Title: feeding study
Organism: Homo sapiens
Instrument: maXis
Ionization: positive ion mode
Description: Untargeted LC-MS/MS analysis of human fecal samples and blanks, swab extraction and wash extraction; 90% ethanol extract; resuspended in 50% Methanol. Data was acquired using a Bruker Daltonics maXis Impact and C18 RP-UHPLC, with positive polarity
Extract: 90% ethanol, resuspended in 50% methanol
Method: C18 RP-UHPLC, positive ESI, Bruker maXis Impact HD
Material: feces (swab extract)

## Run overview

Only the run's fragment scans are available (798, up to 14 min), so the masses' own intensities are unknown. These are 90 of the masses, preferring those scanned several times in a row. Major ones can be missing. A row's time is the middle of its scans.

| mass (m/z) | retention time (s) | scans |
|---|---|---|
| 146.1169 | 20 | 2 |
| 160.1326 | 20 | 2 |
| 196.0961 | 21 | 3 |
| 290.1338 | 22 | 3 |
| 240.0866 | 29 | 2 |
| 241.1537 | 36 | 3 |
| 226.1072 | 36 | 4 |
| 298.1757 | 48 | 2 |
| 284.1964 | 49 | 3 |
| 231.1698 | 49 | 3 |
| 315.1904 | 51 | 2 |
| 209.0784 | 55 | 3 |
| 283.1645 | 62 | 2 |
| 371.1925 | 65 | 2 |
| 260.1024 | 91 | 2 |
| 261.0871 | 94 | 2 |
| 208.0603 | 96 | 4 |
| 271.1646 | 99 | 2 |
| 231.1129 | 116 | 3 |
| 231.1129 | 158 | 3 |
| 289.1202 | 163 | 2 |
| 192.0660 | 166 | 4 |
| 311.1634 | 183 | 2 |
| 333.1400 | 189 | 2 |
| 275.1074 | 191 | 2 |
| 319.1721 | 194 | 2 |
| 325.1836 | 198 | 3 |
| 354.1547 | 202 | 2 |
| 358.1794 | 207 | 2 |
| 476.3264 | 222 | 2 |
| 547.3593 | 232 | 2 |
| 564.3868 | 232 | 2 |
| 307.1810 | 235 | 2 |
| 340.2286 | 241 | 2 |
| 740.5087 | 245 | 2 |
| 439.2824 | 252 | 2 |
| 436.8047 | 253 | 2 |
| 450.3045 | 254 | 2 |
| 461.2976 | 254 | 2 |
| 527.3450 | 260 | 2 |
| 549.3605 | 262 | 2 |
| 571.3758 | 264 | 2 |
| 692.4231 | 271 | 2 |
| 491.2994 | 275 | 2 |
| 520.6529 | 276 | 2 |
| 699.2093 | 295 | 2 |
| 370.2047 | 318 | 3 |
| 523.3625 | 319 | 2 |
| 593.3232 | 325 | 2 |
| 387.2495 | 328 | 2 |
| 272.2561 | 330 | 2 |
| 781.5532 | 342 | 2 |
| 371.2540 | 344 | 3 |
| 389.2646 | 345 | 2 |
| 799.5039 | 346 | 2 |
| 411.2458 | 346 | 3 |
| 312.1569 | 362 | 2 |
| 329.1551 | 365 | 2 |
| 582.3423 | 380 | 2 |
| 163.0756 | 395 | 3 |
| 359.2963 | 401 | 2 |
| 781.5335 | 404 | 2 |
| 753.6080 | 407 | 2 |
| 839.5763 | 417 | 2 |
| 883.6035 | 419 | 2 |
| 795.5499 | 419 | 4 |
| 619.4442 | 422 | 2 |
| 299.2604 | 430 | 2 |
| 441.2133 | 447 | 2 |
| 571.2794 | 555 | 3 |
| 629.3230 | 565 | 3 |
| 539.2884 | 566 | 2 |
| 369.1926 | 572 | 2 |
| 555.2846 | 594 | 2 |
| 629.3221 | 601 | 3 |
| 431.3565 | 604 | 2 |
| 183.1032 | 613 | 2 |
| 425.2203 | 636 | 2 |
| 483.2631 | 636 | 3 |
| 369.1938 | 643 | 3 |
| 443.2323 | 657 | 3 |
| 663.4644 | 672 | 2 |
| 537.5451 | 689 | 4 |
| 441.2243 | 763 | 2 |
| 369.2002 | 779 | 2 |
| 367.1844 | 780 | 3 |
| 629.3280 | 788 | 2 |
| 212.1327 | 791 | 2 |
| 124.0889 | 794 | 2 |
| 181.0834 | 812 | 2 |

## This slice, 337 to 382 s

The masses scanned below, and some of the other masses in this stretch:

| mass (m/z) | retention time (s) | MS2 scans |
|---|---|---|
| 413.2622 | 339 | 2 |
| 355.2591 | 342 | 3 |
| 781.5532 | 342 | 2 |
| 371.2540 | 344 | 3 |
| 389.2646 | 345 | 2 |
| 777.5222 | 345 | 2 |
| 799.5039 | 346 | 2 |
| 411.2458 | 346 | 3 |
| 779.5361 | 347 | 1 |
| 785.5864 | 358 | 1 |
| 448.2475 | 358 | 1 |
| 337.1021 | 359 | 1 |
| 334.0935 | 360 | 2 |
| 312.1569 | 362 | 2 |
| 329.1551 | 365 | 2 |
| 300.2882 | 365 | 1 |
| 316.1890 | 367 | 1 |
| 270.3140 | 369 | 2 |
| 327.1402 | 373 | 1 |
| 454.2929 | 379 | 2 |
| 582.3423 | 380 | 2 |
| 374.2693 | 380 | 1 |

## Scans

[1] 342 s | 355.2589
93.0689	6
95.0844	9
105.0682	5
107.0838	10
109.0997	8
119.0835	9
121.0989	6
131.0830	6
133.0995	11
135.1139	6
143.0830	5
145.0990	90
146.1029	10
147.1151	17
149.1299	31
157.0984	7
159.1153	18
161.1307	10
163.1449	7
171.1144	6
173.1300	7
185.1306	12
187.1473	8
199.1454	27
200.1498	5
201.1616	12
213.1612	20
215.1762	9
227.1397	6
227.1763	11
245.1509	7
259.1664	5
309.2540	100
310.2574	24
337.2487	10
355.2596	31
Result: Losses from the precursor: H2O to 337.2487, CH2O2 to 309.2540.

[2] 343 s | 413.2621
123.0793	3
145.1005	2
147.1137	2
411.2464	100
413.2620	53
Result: Ion formula probably C24H38NaO4+. This ion alone may not settle the call. Some main peaks are unassigned, so the spectrum may be mixed.

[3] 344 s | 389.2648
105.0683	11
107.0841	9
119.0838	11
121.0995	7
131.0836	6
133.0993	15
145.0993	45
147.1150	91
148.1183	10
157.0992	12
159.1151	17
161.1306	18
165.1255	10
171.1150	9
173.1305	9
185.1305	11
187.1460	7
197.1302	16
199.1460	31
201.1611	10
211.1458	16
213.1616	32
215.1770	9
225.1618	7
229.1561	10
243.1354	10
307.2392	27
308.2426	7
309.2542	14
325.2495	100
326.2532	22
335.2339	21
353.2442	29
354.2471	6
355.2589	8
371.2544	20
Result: Composition C24H37O4+; not identified further. A better scan would help confirm this. Some main peaks are unassigned, so the spectrum may be mixed.

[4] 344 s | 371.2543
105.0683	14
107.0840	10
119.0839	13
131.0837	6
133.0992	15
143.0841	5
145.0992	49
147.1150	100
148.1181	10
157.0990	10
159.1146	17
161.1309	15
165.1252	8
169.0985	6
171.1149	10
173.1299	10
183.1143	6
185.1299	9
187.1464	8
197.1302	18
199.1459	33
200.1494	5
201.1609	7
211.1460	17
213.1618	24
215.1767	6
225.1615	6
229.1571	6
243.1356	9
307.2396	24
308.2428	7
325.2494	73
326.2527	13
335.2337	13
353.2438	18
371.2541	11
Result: Ion formula probably C24H35O3+. A better scan would help confirm this. Some main peaks are unassigned, so the spectrum may be mixed.

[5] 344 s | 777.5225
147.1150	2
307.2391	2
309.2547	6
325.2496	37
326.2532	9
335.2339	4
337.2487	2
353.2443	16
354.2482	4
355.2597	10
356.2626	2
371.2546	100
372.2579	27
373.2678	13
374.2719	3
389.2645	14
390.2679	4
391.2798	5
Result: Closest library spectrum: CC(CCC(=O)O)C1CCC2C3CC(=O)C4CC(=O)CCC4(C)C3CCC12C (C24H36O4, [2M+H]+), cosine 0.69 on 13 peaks; too weak to name it.

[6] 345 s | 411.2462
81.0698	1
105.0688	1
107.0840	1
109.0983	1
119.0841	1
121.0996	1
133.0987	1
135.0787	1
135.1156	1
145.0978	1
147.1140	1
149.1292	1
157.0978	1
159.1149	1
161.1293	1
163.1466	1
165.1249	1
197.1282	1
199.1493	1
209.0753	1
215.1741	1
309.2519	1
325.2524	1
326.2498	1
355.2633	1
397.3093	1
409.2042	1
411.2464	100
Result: [M+Na]+ of C24H36O4; best candidate, uncertain: 3,12-Diketocholanic acid, CC(CCC(=O)O)C1CCC2C3CCC4CC(=O)CCC4(C)C3CC(=O)C12C. (p = 0.60). Class: Steroids and steroid derivatives. This ion alone may not settle the call.
Annotated peaks: 81.0698: C6H9+; 165.1249: C9H18NaO+; 199.1493: C15H19+; 411.2464: C24H36NaO4+ (precursor)

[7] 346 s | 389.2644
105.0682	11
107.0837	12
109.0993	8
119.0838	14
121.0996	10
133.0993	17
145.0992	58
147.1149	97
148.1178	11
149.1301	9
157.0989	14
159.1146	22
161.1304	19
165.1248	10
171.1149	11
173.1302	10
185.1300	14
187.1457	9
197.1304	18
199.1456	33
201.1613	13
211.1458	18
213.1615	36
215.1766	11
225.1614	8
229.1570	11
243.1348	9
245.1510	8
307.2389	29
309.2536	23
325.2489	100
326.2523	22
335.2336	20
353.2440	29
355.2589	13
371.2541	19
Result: Appears at about the same time as scan 6, and the two masses fit one molecule, C24H36O4, as [M+Na]+ there and [M+H]+ here. That would make the ion C24H37O4+.

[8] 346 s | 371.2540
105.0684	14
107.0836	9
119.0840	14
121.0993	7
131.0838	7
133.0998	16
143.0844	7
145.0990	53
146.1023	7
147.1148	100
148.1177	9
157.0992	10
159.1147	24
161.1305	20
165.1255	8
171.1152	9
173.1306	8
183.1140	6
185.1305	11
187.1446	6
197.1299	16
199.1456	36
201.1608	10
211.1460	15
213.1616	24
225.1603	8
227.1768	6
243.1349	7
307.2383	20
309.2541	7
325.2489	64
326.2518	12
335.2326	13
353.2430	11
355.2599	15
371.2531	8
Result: Appears at about the same time as scan 6, and together they fit one molecule, C24H36O4, as [M+Na]+ there and [M+H-H2O]+ here. The ion is then C24H35O3+.

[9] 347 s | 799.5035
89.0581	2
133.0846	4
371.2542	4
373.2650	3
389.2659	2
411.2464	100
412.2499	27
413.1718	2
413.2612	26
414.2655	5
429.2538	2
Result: Comes out with scan 6, and the two masses fit one molecule, C24H36O4, as [M+Na]+ there and [2M+Na]+ here. That would make the ion C48H72NaO8+.
Annotated peaks: 411.2464: C24H36NaO4+

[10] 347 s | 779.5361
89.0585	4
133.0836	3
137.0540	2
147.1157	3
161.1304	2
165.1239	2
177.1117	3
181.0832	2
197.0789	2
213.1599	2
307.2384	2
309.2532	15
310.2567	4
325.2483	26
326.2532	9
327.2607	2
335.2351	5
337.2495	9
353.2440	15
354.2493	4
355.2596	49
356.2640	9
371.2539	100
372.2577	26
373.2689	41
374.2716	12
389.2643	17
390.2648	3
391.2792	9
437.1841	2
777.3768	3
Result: Ion formula probably C48H73O8+. The selected precursor is its M+2 isotope peak.

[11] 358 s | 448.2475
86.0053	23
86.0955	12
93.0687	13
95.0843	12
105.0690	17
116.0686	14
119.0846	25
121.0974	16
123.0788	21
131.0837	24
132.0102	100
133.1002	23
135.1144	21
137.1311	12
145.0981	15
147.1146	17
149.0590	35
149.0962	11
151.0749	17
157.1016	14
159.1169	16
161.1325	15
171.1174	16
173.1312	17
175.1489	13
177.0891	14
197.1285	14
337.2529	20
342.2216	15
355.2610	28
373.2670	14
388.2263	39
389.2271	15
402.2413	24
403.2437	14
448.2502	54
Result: Losses from the precursor: CH2O2 to 402.2413, C2H4O2 to 388.2263. By mass alone: 171.1174 C13H15+, 157.1016 C12H13+, 86.0955 C5H12N+.

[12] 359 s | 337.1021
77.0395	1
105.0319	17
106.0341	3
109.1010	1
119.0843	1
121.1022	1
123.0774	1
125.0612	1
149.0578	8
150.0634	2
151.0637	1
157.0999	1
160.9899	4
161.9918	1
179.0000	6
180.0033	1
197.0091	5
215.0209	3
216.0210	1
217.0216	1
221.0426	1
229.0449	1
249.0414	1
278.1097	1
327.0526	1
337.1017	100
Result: [M+Na]+ of C18H18O5; best candidate, uncertain: Diethylene glycol dibenzoate, O=C(OCCOCCOC(=O)c1ccccc1)c1ccccc1. This ion alone may not settle the call. (p = 0.68).
Annotated peaks: 149.0578: C7H10NaO2+; 229.0449: C11H10NaO4+; 337.1017: C18H18NaO5+ (precursor)

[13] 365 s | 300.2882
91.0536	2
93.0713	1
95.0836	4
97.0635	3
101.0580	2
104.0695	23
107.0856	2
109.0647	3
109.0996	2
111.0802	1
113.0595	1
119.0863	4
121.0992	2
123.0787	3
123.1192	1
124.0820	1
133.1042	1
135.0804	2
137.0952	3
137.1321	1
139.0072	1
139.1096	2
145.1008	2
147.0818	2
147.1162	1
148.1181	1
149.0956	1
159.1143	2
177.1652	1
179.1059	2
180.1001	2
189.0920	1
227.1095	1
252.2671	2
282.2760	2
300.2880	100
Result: Ion formula probably C18H38NO2+. (p = 0.77).
Annotated peaks: 91.0536: C7H7+; 93.0713: C7H9+; 97.0635: C6H9O+; 101.0580: C5H9O2+; 104.0695: C4H10NO2+; 107.0856: C8H11+; 109.0647: C7H9O+; 109.0996: C8H13+; 111.0802: C7H11O+; 113.0595: C6H9O2+; 119.0863: C9H11+; 137.0952: C9H13O+; 137.1321: C10H17+; 147.1162: C11H15+; 252.2671: C17H34N+ (loss of CH4O2); 300.2880: C18H38NO2+ (precursor)

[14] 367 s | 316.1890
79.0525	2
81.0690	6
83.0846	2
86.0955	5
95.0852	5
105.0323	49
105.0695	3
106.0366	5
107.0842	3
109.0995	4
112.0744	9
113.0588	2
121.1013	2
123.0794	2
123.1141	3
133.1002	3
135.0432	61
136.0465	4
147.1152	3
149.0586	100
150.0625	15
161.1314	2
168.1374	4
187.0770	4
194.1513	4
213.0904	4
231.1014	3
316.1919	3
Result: Ion formula probably C14H26N3O5+. This spectrum alone may not be enough to confirm it. (p = 0.76).
Annotated peaks: 81.0690: C6H9+; 86.0955: C5H12N+; 95.0852: C7H11+; 109.0995: C8H13+; 112.0744: C6H10NO+; 135.0432: C8H7O2+; 168.1374: C10H18NO+
Possible structures for C14H25N3O5 [M+H]+ (probability): Ser-Ile-Pro, CCC(C)C(NC(=O)C(N)CO)C(=O)N1CCCC1C(=O)O, p=0.07; Ser-Leu-Pro, CC(C)CC(NC(=O)C(N)CO)C(=O)N1CCCC1C(=O)O, p=0.05; Leu-Ser-Pro, CC(C)CC(N)C(=O)NC(CO)C(=O)N1CCCC1C(=O)O, p=0.03; none of these, p=0.85

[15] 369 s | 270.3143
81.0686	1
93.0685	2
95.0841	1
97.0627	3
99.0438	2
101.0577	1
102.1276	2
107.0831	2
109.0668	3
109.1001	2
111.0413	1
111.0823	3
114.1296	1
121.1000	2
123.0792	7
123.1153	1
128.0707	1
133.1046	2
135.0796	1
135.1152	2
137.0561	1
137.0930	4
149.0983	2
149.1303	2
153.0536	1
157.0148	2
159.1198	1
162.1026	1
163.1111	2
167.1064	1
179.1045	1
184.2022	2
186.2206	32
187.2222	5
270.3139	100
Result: Ion formula probably C18H40N+. (p = 0.73). Class: Organonitrogen compounds.
Annotated peaks: 102.1276: C6H16N+; 186.2206: C12H28N+ (loss of C6H12); 270.3139: C18H40N+ (precursor)

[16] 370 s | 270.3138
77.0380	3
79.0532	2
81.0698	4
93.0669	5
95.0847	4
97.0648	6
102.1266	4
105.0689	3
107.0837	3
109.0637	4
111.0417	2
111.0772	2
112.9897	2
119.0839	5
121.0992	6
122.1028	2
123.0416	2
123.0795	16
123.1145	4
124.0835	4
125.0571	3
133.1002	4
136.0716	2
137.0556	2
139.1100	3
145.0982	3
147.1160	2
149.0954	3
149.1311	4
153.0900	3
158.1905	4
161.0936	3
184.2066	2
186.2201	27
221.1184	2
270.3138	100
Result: Ion formula probably C18H40N+. A better scan would help confirm this.

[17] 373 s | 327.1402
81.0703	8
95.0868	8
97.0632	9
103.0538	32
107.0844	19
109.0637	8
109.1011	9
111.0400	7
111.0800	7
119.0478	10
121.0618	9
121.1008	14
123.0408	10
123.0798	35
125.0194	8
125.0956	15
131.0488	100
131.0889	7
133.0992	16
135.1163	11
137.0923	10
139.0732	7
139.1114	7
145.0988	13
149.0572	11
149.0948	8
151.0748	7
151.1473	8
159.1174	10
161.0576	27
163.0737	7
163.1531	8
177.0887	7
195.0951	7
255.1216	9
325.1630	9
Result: Ion formula probably C14H24NaO7+. This spectrum alone may not be enough to confirm it. (p = 0.65).
Annotated peaks: 81.0703: C6H9+; 95.0868: C7H11+; 103.0538: C8H7+; 109.1011: C8H13+; 111.0400: C4H8NaO2+; 111.0800: C7H11O+; 121.0618: C6H10NaO+; 121.1008: C9H13+; 123.0408: C5H8NaO2+; 125.0194: C4H6NaO3+; 125.0956: C8H13O+; 131.0488: C9H7O+; 135.1163: C10H15+; 137.0923: C7H14NaO+; 139.0732: C6H12NaO2+; 139.1114: C9H15O+; 149.0572: C7H10NaO2+; 151.0748: C9H11O2+; 159.1174: C12H15+; 161.0576: C8H10NaO2+; 177.0887: C9H14NaO2+

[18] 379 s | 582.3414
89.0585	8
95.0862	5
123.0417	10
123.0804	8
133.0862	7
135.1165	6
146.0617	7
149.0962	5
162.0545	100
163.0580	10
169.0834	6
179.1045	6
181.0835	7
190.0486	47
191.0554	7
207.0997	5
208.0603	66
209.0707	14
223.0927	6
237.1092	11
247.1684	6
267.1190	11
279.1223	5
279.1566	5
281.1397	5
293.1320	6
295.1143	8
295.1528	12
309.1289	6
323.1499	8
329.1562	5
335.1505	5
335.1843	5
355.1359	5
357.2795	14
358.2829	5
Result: By mass alone: 95.0862 C7H11+, 89.0585 C4H9O2+.

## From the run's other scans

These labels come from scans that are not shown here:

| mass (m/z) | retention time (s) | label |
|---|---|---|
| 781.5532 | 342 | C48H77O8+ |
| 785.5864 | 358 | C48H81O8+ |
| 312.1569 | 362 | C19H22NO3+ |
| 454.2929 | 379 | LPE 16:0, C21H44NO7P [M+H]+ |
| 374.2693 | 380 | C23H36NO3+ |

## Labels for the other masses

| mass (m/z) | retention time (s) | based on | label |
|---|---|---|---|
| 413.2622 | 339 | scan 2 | tentatively C24H38NaO4+ (the spectrum may be mixed) |
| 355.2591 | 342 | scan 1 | unassigned |
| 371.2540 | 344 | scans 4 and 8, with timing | probably [M+H-H2O]+ of the molecule that gives 411.2458 (tentatively 3,12-Diketocholanic acid) |
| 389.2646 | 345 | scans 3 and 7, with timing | probably [M+H]+ of the molecule that gives 411.2458 (tentatively 3,12-Diketocholanic acid) |
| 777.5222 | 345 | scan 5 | unassigned |
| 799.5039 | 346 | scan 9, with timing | probably [2M+Na]+ of the molecule that gives 411.2458 (tentatively 3,12-Diketocholanic acid) |
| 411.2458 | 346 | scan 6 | tentatively 3,12-Diketocholanic acid, C24H36O4 [M+Na]+ |
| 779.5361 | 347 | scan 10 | perhaps an isotope peak of C48H73O8+ |
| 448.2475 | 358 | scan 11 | unassigned |
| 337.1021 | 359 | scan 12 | tentatively Diethylene glycol dibenzoate, C18H18O5 [M+Na]+, usually a lab contaminant |
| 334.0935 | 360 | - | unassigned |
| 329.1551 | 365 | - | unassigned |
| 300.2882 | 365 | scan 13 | tentatively C18H38NO2+ |
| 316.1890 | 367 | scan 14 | tentatively C14H26N3O5+ |
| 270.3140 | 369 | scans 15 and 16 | tentatively C18H40N+ |
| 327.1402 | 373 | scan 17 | tentatively C14H24NaO7+ |
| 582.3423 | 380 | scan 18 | unassigned |

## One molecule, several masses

- At 346 s, 4 masses probably come from one molecule, tentatively 3,12-Diketocholanic acid (C24H36O4): 411.2458 [M+Na]+, 389.2646 [M+H]+, 371.2540 [M+H-H2O]+ and 799.5039 [2M+Na]+.